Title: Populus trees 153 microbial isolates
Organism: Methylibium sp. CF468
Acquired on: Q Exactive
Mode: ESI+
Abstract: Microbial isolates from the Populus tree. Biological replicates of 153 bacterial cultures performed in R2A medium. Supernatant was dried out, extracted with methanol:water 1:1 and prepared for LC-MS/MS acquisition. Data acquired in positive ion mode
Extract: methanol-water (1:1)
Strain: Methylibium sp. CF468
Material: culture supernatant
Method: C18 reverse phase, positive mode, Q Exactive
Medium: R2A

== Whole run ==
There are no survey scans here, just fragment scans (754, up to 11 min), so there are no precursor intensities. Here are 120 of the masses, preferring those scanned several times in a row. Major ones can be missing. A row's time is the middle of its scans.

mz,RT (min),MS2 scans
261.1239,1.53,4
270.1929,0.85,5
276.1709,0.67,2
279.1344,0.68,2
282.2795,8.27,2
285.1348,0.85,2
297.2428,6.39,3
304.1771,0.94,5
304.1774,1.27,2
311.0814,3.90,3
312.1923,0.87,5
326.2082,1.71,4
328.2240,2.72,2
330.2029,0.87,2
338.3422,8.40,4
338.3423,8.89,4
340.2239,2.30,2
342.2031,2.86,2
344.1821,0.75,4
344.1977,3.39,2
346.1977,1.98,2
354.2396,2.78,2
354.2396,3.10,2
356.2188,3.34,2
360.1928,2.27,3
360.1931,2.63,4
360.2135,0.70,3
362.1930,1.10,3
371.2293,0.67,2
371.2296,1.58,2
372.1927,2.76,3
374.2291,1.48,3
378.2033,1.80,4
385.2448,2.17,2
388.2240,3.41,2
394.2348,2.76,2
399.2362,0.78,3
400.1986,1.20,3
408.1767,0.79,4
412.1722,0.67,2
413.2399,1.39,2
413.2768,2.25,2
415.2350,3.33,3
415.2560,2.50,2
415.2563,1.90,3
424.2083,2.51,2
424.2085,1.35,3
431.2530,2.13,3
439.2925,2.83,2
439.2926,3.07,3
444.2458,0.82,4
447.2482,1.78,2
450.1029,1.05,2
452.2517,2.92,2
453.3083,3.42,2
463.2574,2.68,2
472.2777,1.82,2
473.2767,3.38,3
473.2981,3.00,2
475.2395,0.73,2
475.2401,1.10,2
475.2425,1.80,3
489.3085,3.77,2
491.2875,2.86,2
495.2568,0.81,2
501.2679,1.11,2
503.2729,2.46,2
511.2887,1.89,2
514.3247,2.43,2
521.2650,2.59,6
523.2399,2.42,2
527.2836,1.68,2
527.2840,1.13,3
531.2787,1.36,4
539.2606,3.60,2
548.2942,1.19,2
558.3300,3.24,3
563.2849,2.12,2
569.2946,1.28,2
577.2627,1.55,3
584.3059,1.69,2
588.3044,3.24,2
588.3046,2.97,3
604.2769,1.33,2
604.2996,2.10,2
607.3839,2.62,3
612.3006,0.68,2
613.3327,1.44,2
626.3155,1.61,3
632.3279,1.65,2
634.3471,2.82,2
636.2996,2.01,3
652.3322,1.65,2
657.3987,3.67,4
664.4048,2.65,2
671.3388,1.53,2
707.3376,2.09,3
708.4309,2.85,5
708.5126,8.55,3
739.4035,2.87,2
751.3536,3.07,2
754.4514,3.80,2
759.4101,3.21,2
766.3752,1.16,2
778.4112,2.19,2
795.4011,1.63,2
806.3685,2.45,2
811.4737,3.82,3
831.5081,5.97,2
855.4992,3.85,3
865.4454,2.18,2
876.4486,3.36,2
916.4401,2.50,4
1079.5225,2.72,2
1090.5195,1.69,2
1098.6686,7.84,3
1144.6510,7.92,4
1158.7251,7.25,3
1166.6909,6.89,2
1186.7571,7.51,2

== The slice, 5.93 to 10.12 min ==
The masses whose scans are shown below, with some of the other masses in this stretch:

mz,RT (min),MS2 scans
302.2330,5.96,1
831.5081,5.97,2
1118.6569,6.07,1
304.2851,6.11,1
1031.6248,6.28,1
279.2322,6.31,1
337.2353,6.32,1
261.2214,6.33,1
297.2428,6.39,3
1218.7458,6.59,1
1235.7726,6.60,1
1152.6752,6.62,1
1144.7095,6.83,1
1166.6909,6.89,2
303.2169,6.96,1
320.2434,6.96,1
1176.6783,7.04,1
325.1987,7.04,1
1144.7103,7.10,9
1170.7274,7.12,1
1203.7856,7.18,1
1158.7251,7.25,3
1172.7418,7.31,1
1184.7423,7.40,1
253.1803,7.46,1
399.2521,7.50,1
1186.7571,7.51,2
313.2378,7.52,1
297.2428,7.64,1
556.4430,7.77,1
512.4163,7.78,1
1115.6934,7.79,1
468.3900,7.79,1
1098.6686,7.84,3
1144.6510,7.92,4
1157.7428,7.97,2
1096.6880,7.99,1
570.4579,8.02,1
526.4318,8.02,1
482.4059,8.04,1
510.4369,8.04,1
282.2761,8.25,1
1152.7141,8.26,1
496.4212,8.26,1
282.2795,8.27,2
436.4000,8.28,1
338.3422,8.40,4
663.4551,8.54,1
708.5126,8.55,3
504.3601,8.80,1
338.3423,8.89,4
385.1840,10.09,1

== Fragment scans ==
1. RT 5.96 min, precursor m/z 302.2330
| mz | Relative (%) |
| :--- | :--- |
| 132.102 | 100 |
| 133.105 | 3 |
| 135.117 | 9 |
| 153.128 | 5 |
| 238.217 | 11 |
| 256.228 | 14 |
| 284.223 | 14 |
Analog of 3-hydroxydecanoyl alanine (CCCCCCCC(O)CC(=O)NC(C)C(=O)O); mass difference +42.0470, +C3H6. Formula C16H31NO4, [M+H]+. Suggests C3H6 more (longer chain). Treat the relationship as a lead only.
Peak formulas, by exact mass:
m/z 284.223 C16H30NO3+ (H2O lost)
m/z 256.228 C15H30NO2+ (CH2O2 lost)
m/z 238.217 C15H28NO+ (CH2O2 + H2O lost)
m/z 153.128 C10H17O+ (C6H15NO3 lost)
m/z 135.117 C10H15+
m/z 132.102 C6H14NO2+ (C10H18O2 lost)

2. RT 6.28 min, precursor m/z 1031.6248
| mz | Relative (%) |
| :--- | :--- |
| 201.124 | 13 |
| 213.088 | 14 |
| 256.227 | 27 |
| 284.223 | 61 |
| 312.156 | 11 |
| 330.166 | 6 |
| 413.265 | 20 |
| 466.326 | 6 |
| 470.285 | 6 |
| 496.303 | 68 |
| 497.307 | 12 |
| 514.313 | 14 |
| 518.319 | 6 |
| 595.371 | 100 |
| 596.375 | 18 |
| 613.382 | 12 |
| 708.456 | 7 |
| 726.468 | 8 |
Ion C46H88N8NaO16+, likely [2M+Na]+ of C23H44N4O8; structure open. Another ion of the same compound would help confirm this.
Peak formulas, by exact mass:
m/z 284.223 C16H30NO3+
m/z 256.227 C15H30NO2+
m/z 201.124 C9H17N2O3+

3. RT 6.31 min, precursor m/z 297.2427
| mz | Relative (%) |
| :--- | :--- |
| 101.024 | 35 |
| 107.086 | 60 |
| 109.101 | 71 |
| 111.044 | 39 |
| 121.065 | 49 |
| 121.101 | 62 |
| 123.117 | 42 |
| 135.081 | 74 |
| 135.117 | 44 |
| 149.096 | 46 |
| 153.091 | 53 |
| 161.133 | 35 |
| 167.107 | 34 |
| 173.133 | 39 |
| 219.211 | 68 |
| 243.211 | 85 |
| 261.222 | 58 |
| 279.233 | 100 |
The ion is C18H33O3+.
Peak formulas, by exact mass:
m/z 279.233 C18H31O2+ (H2O lost)
m/z 261.222 C18H29O+ (2 H2O lost)
m/z 243.211 C18H27+ (3 H2O lost)
m/z 219.211 C16H27+ (C2H6O3 lost)
m/z 167.107 C10H15O2+ (C8H18O lost)
m/z 161.133 C12H17+
m/z 153.091 C9H13O2+ (C9H20O lost)
m/z 149.096 C10H13O+
m/z 135.117 C10H15+ (C8H18O3 lost)
m/z 135.081 C9H11O+
m/z 123.117 C9H15+ (C9H18O3 lost)
m/z 121.101 C9H13+ (C9H20O3 lost)
m/z 121.065 C8H9O+
m/z 111.044 C6H7O2+ (C12H26O lost)
m/z 109.101 C8H13+ (C10H20O3 lost)
m/z 107.086 C8H11+ (C10H22O3 lost)
m/z 101.024 C4H5O3+ (C14H28 lost)

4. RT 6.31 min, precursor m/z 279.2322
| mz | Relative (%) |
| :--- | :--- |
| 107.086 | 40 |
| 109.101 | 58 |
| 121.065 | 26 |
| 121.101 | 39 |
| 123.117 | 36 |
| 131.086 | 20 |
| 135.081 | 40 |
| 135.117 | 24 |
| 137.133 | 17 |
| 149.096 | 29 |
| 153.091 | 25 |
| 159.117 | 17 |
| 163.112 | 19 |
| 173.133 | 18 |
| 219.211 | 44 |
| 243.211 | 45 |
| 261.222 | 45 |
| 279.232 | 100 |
The ion is C18H31O2+.
Peak formulas, by exact mass:
m/z 279.232 C18H31O2+ (precursor)
m/z 261.222 C18H29O+ (H2O lost)
m/z 243.211 C18H27+ (2 H2O lost)
m/z 219.211 C16H27+ (C2H4O2 lost)
m/z 163.112 C11H15O+ (C7H16O lost)
m/z 153.091 C9H13O2+ (C9H18 lost)
m/z 149.096 C10H13O+ (C8H18O lost)
m/z 137.133 C10H17+ (C8H14O2 lost)
m/z 135.117 C10H15+ (C8H16O2 lost)
m/z 135.081 C9H11O+ (C9H20O lost)
m/z 131.086 C10H11+
m/z 123.117 C9H15+ (C9H16O2 lost)
m/z 121.101 C9H13+ (C9H18O2 lost)
m/z 121.065 C8H9O+ (C10H22O lost)
m/z 109.101 C8H13+ (C10H18O2 lost)
m/z 107.086 C8H11+ (C10H20O2 lost)

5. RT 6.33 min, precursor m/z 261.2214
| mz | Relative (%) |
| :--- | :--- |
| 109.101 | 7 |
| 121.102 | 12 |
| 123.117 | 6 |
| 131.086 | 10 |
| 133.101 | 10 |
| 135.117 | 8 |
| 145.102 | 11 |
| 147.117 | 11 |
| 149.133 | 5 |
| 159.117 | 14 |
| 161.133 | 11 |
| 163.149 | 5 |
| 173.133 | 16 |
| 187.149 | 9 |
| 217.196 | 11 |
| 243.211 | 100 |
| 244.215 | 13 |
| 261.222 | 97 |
The ion is C18H29O+.
Peak formulas, by exact mass:
m/z 261.222 C18H29O+ (precursor)
m/z 243.211 C18H27+ (H2O lost)
m/z 217.196 C16H25+ (C2H4O lost)
m/z 187.149 C14H19+ (C4H10O lost)
m/z 173.133 C13H17+ (C5H12O lost)
m/z 163.149 C12H19+ (C6H10O lost)
m/z 161.133 C12H17+ (C6H12O lost)
m/z 159.117 C12H15+ (C6H14O lost)
m/z 149.133 C11H17+ (C7H12O lost)
m/z 147.117 C11H15+ (C7H14O lost)
m/z 145.102 C11H13+ (C7H16O lost)
m/z 135.117 C10H15+ (C8H14O lost)
m/z 133.101 C10H13+ (C8H16O lost)
m/z 131.086 C10H11+ (C8H18O lost)
m/z 123.117 C9H15+ (C9H14O lost)
m/z 121.102 C9H13+ (C9H16O lost)
m/z 109.101 C8H13+ (C10H16O lost)

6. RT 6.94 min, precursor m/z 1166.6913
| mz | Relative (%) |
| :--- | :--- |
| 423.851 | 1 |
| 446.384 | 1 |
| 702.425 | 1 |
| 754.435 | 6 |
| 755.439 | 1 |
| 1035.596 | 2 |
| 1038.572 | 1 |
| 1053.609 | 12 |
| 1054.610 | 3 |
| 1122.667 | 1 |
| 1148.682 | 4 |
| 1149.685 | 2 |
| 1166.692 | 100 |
Ion C54H97N9NaO17+, likely [M+Na]+ of C54H97N9O17; structure open.
Peak formulas, by exact mass:
m/z 1166.692 C54H97N9NaO17+ (precursor)
m/z 1148.682 C54H95N9NaO16+ (H2O lost)

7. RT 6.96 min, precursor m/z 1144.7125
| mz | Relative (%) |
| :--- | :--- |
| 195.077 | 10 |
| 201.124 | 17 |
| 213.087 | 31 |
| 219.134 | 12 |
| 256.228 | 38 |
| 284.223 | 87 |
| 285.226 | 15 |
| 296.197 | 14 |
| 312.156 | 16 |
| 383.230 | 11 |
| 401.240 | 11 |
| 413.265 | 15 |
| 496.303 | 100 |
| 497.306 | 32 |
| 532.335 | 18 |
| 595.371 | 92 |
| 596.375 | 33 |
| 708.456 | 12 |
Ion formula probably C54H98N9O17+. Another ion of the same compound would help confirm this.
Peak formulas, by exact mass:
m/z 296.197 C15H26N3O3+
m/z 284.223 C16H30NO3+
m/z 256.228 C15H30NO2+
m/z 219.134 C9H19N2O4+
m/z 213.087 C9H13N2O4+
m/z 201.124 C9H17N2O3+
m/z 195.077 C9H11N2O3+

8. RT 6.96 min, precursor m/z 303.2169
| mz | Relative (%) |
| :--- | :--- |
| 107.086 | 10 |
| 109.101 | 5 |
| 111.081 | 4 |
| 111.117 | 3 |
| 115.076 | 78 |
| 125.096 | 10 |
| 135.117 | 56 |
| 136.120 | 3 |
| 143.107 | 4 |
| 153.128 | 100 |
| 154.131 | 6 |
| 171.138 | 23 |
Ion C16H31O5+, likely [M+H]+ of C16H30O5; structure open.
Peak formulas, by exact mass:
m/z 171.138 C10H19O2+ (C6H12O3 lost)
m/z 153.128 C10H17O+ (C6H14O4 lost)
m/z 143.107 C8H15O2+ (C8H16O3 lost)
m/z 135.117 C10H15+
m/z 125.096 C8H13O+ (C8H18O4 lost)
m/z 115.076 C6H11O2+ (C10H20O3 lost)
m/z 109.101 C8H13+ (C8H18O5 lost)
m/z 107.086 C8H11+
Candidates for C16H30O5 [M+H]+, with the chance of each:
3-(3-hydroxydecanoyloxy)hexanoic acid, CCCCCCCC(O)CC(=O)OC(CCC)CC(=O)O, p=13%
3-(3-hydroxyhexanoyloxy)decanoic acid, CCCCCCCC(CC(=O)O)OC(=O)CC(O)CCC, p=5%
not listed, p=82%

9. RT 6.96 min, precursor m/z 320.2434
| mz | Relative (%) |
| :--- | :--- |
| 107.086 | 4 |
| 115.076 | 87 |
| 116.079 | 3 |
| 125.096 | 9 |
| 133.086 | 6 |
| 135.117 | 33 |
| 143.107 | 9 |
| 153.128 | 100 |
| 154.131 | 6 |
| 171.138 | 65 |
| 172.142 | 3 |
Comes out with scan 8, and together they fit one molecule, C16H30O5, as [M+H]+ there and [M+NH4]+ here. That would make the ion C16H34NO5+.
Peak formulas, by exact mass:
m/z 171.138 C10H19O2+ (C6H15NO3 lost)
m/z 153.128 C10H17O+
m/z 143.107 C8H15O2+ (C8H19NO3 lost)
m/z 135.117 C10H15+
m/z 133.086 C6H13O3+ (C10H21NO2 lost)
m/z 125.096 C8H13O+
m/z 115.076 C6H11O2+
m/z 107.086 C8H11+
Candidates for C16H30O5 [M+NH4]+, with the chance of each:
3-(3-hydroxydecanoyloxy)hexanoic acid, CCCCCCCC(O)CC(=O)OC(CCC)CC(=O)O, p=18%
3-(3-hydroxyhexanoyloxy)decanoic acid, CCCCCCCC(CC(=O)O)OC(=O)CC(O)CCC, p=10%
CC(CCCCCCCC(=O)O)OC1CCC(O)C(C)O1 (in silico), p=3%
not listed, p=69%

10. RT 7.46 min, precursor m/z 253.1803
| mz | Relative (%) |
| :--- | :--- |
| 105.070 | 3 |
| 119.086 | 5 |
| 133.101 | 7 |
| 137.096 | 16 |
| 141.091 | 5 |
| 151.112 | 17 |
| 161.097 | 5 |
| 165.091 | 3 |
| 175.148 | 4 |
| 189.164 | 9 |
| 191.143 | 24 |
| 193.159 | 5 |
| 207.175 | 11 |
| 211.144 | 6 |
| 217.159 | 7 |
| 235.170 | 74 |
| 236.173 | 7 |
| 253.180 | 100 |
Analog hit: 5-hydroxyculmorin | CC1(C)C(O)CCC2(C)C3C(O)CC2(C)C(O)C31 | [M+H-H2O]+ | delta +15.9949 | +O. Ion formula C15H25O3+. The formula is firmer than the structure.
Peak formulas, by exact mass:
m/z 253.180 C15H25O3+ (precursor)
m/z 235.170 C15H23O2+ (H2O lost)
m/z 217.159 C15H21O+ (2 H2O lost)
m/z 207.175 C14H23O+ (CH2O2 lost)
m/z 193.159 C13H21O+ (C2H4O2 lost)
m/z 191.143 C13H19O+ (C2H6O2 lost)
m/z 175.148 C13H19+ (C2H6O3 lost)
m/z 165.091 C10H13O2+ (C5H12O lost)
m/z 151.112 C10H15O+ (C5H10O2 lost)
m/z 141.091 C8H13O2+ (C7H12O lost)
m/z 137.096 C9H13O+ (C6H12O2 lost)
m/z 133.101 C10H13+ (C5H12O3 lost)
m/z 119.086 C9H11+ (C6H14O3 lost)
m/z 105.070 C8H9+ (C7H16O3 lost)

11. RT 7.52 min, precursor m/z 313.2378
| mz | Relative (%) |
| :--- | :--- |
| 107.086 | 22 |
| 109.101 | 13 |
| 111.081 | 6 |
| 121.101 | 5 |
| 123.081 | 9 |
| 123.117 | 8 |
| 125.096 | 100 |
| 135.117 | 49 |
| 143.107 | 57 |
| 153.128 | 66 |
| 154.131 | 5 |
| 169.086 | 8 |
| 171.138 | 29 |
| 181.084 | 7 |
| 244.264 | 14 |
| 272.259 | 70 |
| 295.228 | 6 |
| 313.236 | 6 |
The ion is C18H33O4+.
Peak formulas, by exact mass:
m/z 313.236 C18H33O4+ (precursor)
m/z 295.228 C18H31O3+ (H2O lost)
m/z 171.138 C10H19O2+ (C8H14O2 lost)
m/z 169.086 C9H13O3+ (C9H20O lost)
m/z 153.128 C10H17O+ (C8H16O3 lost)
m/z 143.107 C8H15O2+ (C10H18O2 lost)
m/z 135.117 C10H15+ (C8H18O4 lost)
m/z 125.096 C8H13O+ (C10H20O3 lost)
m/z 123.117 C9H15+ (C9H18O4 lost)
m/z 123.081 C8H11O+ (C10H22O3 lost)
m/z 121.101 C9H13+ (C9H20O4 lost)
m/z 111.081 C7H11O+
m/z 109.101 C8H13+
m/z 107.086 C8H11+

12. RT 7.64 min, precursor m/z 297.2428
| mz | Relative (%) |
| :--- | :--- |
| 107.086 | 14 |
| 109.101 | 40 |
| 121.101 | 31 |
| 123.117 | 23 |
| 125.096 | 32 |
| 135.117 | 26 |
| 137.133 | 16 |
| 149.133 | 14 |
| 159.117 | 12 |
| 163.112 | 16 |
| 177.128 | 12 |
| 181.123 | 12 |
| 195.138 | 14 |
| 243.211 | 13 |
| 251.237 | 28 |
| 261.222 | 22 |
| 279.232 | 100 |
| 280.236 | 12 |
The ion is C18H33O3+.
Peak formulas, by exact mass:
m/z 279.232 C18H31O2+ (H2O lost)
m/z 261.222 C18H29O+ (2 H2O lost)
m/z 251.237 C17H31O+ (CH2O2 lost)
m/z 243.211 C18H27+ (3 H2O lost)
m/z 195.138 C12H19O2+ (C6H14O lost)
m/z 181.123 C11H17O2+ (C7H16O lost)
m/z 163.112 C11H15O+
m/z 159.117 C12H15+
m/z 149.133 C11H17+ (C7H16O3 lost)
m/z 137.133 C10H17+ (C8H16O3 lost)
m/z 135.117 C10H15+ (C8H18O3 lost)
m/z 125.096 C8H13O+ (C10H20O2 lost)
m/z 123.117 C9H15+ (C9H18O3 lost)
m/z 121.101 C9H13+ (C9H20O3 lost)
m/z 109.101 C8H13+ (C10H20O3 lost)
m/z 107.086 C8H11+ (C10H22O3 lost)

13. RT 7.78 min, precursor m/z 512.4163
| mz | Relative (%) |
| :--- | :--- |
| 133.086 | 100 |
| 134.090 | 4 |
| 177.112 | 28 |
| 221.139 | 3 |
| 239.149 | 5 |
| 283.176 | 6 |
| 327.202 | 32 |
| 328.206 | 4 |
Ion C26H58NO8+, likely [M+NH4]+ of C26H54O8; structure open. Class: Organooxygen compounds.
Peak formulas, by exact mass:
m/z 327.202 C14H31O8+ (C12H27N lost)
m/z 283.176 C12H27O7+
m/z 239.149 C10H23O6+
m/z 177.112 C8H17O4+
m/z 133.086 C6H13O3+
Candidates for C26H54O8 [M+NH4]+, with the chance of each:
Dodecylheptaglycol, CCCCCCCCCCCCOCCOCCOCCOCCOCCOCCOCCO, p=38%
CCCCCCCCCCC(C)OCCOCCOCCOCCOCCOCCOCCO (in silico), p=4%
CCCCCCCC(CCCC)OCCOCCOCCOCCOCCOCCOCCO, p=4%
not listed, p=54%

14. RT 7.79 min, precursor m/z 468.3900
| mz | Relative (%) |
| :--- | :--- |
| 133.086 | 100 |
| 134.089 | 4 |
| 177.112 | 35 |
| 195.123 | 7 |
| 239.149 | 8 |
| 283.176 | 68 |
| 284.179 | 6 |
Ion C24H54NO7+, likely [M+NH4]+ of C24H50O7; structure open. Class: Organooxygen compounds.
Peak formulas, by exact mass:
m/z 283.176 C12H27O7+ (C12H27N lost)
m/z 239.149 C10H23O6+
m/z 195.123 C8H19O5+

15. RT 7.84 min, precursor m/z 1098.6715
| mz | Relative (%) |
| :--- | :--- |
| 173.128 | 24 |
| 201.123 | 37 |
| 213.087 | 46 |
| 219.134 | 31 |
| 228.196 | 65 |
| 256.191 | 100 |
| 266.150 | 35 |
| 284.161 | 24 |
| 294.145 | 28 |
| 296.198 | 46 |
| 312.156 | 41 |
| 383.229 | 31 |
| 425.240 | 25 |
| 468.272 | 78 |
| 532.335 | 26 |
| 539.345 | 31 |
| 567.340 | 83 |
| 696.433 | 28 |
Low-mass fragments fit 173.128 C8H17N2O2+.

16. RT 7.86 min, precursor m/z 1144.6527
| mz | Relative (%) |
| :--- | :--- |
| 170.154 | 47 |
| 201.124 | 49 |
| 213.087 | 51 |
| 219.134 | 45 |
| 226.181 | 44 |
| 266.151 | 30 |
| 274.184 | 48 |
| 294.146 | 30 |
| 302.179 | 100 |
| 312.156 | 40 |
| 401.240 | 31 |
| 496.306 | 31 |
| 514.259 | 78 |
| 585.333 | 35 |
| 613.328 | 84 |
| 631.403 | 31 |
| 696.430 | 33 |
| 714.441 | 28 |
Low-mass fragments fit 170.154 C10H20NO+.

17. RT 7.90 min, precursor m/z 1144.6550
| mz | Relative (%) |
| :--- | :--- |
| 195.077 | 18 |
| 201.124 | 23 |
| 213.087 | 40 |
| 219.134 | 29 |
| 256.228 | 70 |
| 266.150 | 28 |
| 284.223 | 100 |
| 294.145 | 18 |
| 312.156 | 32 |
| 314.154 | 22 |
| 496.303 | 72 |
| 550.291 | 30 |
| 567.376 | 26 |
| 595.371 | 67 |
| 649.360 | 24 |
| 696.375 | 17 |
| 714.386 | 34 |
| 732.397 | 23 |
No annotation.

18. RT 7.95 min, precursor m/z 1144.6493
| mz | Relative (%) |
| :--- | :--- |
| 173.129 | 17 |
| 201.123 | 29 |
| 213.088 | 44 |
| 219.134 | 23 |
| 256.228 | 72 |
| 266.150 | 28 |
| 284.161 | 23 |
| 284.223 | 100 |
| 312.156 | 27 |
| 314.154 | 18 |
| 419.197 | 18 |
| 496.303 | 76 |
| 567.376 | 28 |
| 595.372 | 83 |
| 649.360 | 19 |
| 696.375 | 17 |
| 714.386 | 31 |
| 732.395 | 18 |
Low-mass fragments fit 173.129 C8H17N2O2+.

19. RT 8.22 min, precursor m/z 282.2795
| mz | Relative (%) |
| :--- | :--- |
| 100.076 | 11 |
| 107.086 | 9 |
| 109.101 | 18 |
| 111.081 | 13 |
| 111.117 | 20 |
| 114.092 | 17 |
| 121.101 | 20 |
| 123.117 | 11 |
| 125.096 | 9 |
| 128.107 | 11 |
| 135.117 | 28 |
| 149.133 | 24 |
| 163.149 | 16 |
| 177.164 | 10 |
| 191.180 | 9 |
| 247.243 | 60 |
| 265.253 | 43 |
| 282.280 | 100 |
A weak lead: FA 18:1 amide, C18H35NO, [M+H]+.
Peak formulas, by exact mass:
m/z 282.280 C18H36NO+ (precursor)
m/z 265.253 C18H33O+ (NH3 lost)
m/z 247.243 C18H31+ (H2O + NH3 lost)
m/z 149.133 C11H17+
m/z 135.117 C10H15+
m/z 128.107 C7H14NO+ (C11H22 lost)
m/z 125.096 C8H13O+ (C10H23N lost)
m/z 123.117 C9H15+ (C9H21NO lost)
m/z 121.101 C9H13+
m/z 114.092 C6H12NO+ (C12H24 lost)
m/z 111.117 C8H15+ (C10H21NO lost)
m/z 111.081 C7H11O+ (C11H25N lost)
m/z 109.101 C8H13+ (C10H23NO lost)
m/z 107.086 C8H11+
m/z 100.076 C5H10NO+ (C13H26 lost)

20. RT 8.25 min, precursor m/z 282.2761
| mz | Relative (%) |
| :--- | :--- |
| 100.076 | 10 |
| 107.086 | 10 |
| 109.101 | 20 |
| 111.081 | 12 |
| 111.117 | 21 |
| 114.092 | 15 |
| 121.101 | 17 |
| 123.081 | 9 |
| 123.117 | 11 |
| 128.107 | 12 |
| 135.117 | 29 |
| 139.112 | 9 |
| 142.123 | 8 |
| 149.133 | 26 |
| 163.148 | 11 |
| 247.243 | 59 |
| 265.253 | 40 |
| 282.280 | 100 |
Unassigned.

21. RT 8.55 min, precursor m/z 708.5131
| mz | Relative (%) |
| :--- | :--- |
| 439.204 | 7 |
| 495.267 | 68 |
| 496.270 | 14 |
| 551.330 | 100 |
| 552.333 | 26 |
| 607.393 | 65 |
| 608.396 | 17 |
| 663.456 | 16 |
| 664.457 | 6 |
Losses from the precursor: C2H7N to 663.456. Tentative formulas, best first: C51H66NO+ 0.12.

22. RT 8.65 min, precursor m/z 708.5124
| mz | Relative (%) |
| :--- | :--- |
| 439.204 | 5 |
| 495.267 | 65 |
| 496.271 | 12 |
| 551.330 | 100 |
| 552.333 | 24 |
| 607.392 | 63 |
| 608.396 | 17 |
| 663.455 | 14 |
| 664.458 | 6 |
Losses from the precursor: C2H7N to 663.455. Tentative formulas, best first: C44H71NO4P+ 0.14.

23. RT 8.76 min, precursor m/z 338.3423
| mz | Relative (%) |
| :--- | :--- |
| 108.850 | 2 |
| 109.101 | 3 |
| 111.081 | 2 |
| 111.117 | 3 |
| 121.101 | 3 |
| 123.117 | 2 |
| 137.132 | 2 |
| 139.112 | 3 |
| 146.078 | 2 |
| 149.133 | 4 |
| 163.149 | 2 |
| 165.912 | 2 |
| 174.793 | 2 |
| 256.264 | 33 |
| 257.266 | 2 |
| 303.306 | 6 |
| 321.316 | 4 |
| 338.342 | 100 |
Ion C22H44NO+, likely [M+H]+ of C22H43NO; structure open.
Peak formulas, by exact mass:
m/z 338.342 C22H44NO+ (precursor)
m/z 321.316 C22H41O+ (NH3 lost)
m/z 303.306 C22H39+ (H2O + NH3 lost)
m/z 256.264 C16H34NO+ (C6H10 lost)
m/z 163.149 C12H19+
m/z 149.133 C11H17+
m/z 139.112 C9H15O+ (C13H29N lost)
m/z 137.132 C10H17+
m/z 123.117 C9H15+
m/z 121.101 C9H13+
m/z 111.117 C8H15+
m/z 111.081 C7H11O+
m/z 109.101 C8H13+

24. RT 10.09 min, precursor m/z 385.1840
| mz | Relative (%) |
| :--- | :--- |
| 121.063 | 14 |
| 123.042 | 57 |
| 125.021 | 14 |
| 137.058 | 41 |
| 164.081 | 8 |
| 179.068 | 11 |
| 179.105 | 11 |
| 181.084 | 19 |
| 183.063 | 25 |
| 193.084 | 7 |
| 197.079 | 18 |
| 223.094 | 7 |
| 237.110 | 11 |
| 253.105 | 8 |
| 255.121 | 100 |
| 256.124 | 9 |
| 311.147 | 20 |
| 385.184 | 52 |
Ion formula probably C17H30NaO8+.
Peak formulas, by exact mass:
m/z 385.184 C17H30NaO8+ (precursor)
m/z 311.147 C14H24NaO6+ (C3H6O2 lost)
m/z 255.121 C11H20NaO5+ (C6H10O3 lost)
m/z 253.105 C11H18NaO5+ (C6H12O3 lost)
m/z 237.110 C11H18NaO4+ (C6H12O4 lost)
m/z 223.094 C10H16NaO4+ (C7H14O4 lost)
m/z 197.079 C8H14NaO4+ (C9H16O4 lost)
m/z 193.084 C9H14NaO3+ (C8H16O5 lost)
m/z 183.063 C7H12NaO4+
m/z 181.084 C8H14NaO3+
m/z 179.105 C9H16NaO2+
m/z 179.068 C8H12NaO3+
m/z 137.058 C6H10NaO2+
m/z 125.021 C4H6NaO3+
m/z 123.042 C5H8NaO2+
m/z 121.063 C6H10NaO+

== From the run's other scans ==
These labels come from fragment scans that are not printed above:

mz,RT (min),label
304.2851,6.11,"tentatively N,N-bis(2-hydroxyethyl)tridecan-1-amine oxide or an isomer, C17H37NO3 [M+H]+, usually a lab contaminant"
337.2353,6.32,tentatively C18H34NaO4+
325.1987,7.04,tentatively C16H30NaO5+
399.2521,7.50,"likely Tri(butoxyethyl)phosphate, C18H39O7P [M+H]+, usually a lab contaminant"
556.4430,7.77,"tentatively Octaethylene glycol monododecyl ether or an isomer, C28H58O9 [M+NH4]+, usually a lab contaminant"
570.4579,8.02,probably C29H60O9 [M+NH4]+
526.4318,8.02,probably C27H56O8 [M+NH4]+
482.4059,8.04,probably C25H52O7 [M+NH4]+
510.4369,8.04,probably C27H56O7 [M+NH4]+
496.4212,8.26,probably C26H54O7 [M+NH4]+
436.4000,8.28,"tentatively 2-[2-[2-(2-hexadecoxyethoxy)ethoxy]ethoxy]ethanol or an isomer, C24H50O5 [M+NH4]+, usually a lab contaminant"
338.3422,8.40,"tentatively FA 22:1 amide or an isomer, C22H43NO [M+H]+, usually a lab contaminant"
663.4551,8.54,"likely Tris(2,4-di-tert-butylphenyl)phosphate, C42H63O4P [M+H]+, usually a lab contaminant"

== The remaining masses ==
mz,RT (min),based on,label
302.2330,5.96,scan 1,probably C16H31NO4 [M+H]+
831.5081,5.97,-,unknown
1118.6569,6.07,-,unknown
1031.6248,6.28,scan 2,probably C23H44N4O8 [2M+Na]+
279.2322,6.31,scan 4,C18H31O2+
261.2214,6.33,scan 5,C18H29O+
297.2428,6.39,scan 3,C18H33O3+
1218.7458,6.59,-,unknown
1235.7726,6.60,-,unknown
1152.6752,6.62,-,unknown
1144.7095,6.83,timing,probably [M+H]+ of the molecule that gives 1166.6909 (C54H97N9O17)
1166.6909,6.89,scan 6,probably C54H97N9O17 [M+Na]+
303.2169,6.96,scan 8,probably C16H30O5 [M+H]+
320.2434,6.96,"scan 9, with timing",probably [M+NH4]+ of the molecule that gives 303.2169 (C16H30O5)
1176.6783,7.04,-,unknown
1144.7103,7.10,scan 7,tentatively C54H98N9O17+
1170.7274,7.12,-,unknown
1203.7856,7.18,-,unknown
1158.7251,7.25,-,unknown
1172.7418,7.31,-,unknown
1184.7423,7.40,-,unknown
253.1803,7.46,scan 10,C15H25O3+
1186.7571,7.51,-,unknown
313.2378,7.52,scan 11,C18H33O4+
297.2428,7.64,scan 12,C18H33O3+
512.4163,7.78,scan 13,probably C26H54O8 [M+NH4]+
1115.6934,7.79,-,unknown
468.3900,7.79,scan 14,probably C24H50O7 [M+NH4]+
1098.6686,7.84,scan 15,unknown
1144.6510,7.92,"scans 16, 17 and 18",unknown
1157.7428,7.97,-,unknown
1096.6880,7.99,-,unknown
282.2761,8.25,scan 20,unknown
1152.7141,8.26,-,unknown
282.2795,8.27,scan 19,"tentatively FA 18:1 amide, C18H35NO [M+H]+, usually a lab contaminant"
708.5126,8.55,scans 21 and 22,unknown
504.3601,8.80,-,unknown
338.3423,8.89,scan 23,probably C22H43NO [M+H]+
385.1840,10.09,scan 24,tentatively C17H30NaO8+

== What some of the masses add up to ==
- At 6.89 min, 2 masses probably come from one molecule, C54H97N9O17: 1166.6909 [M+Na]+ and 1144.7095 [M+H]+.
- At 6.96 min, 2 masses probably come from one molecule, C16H30O5: 303.2169 [M+H]+ and 320.2434 [M+NH4]+.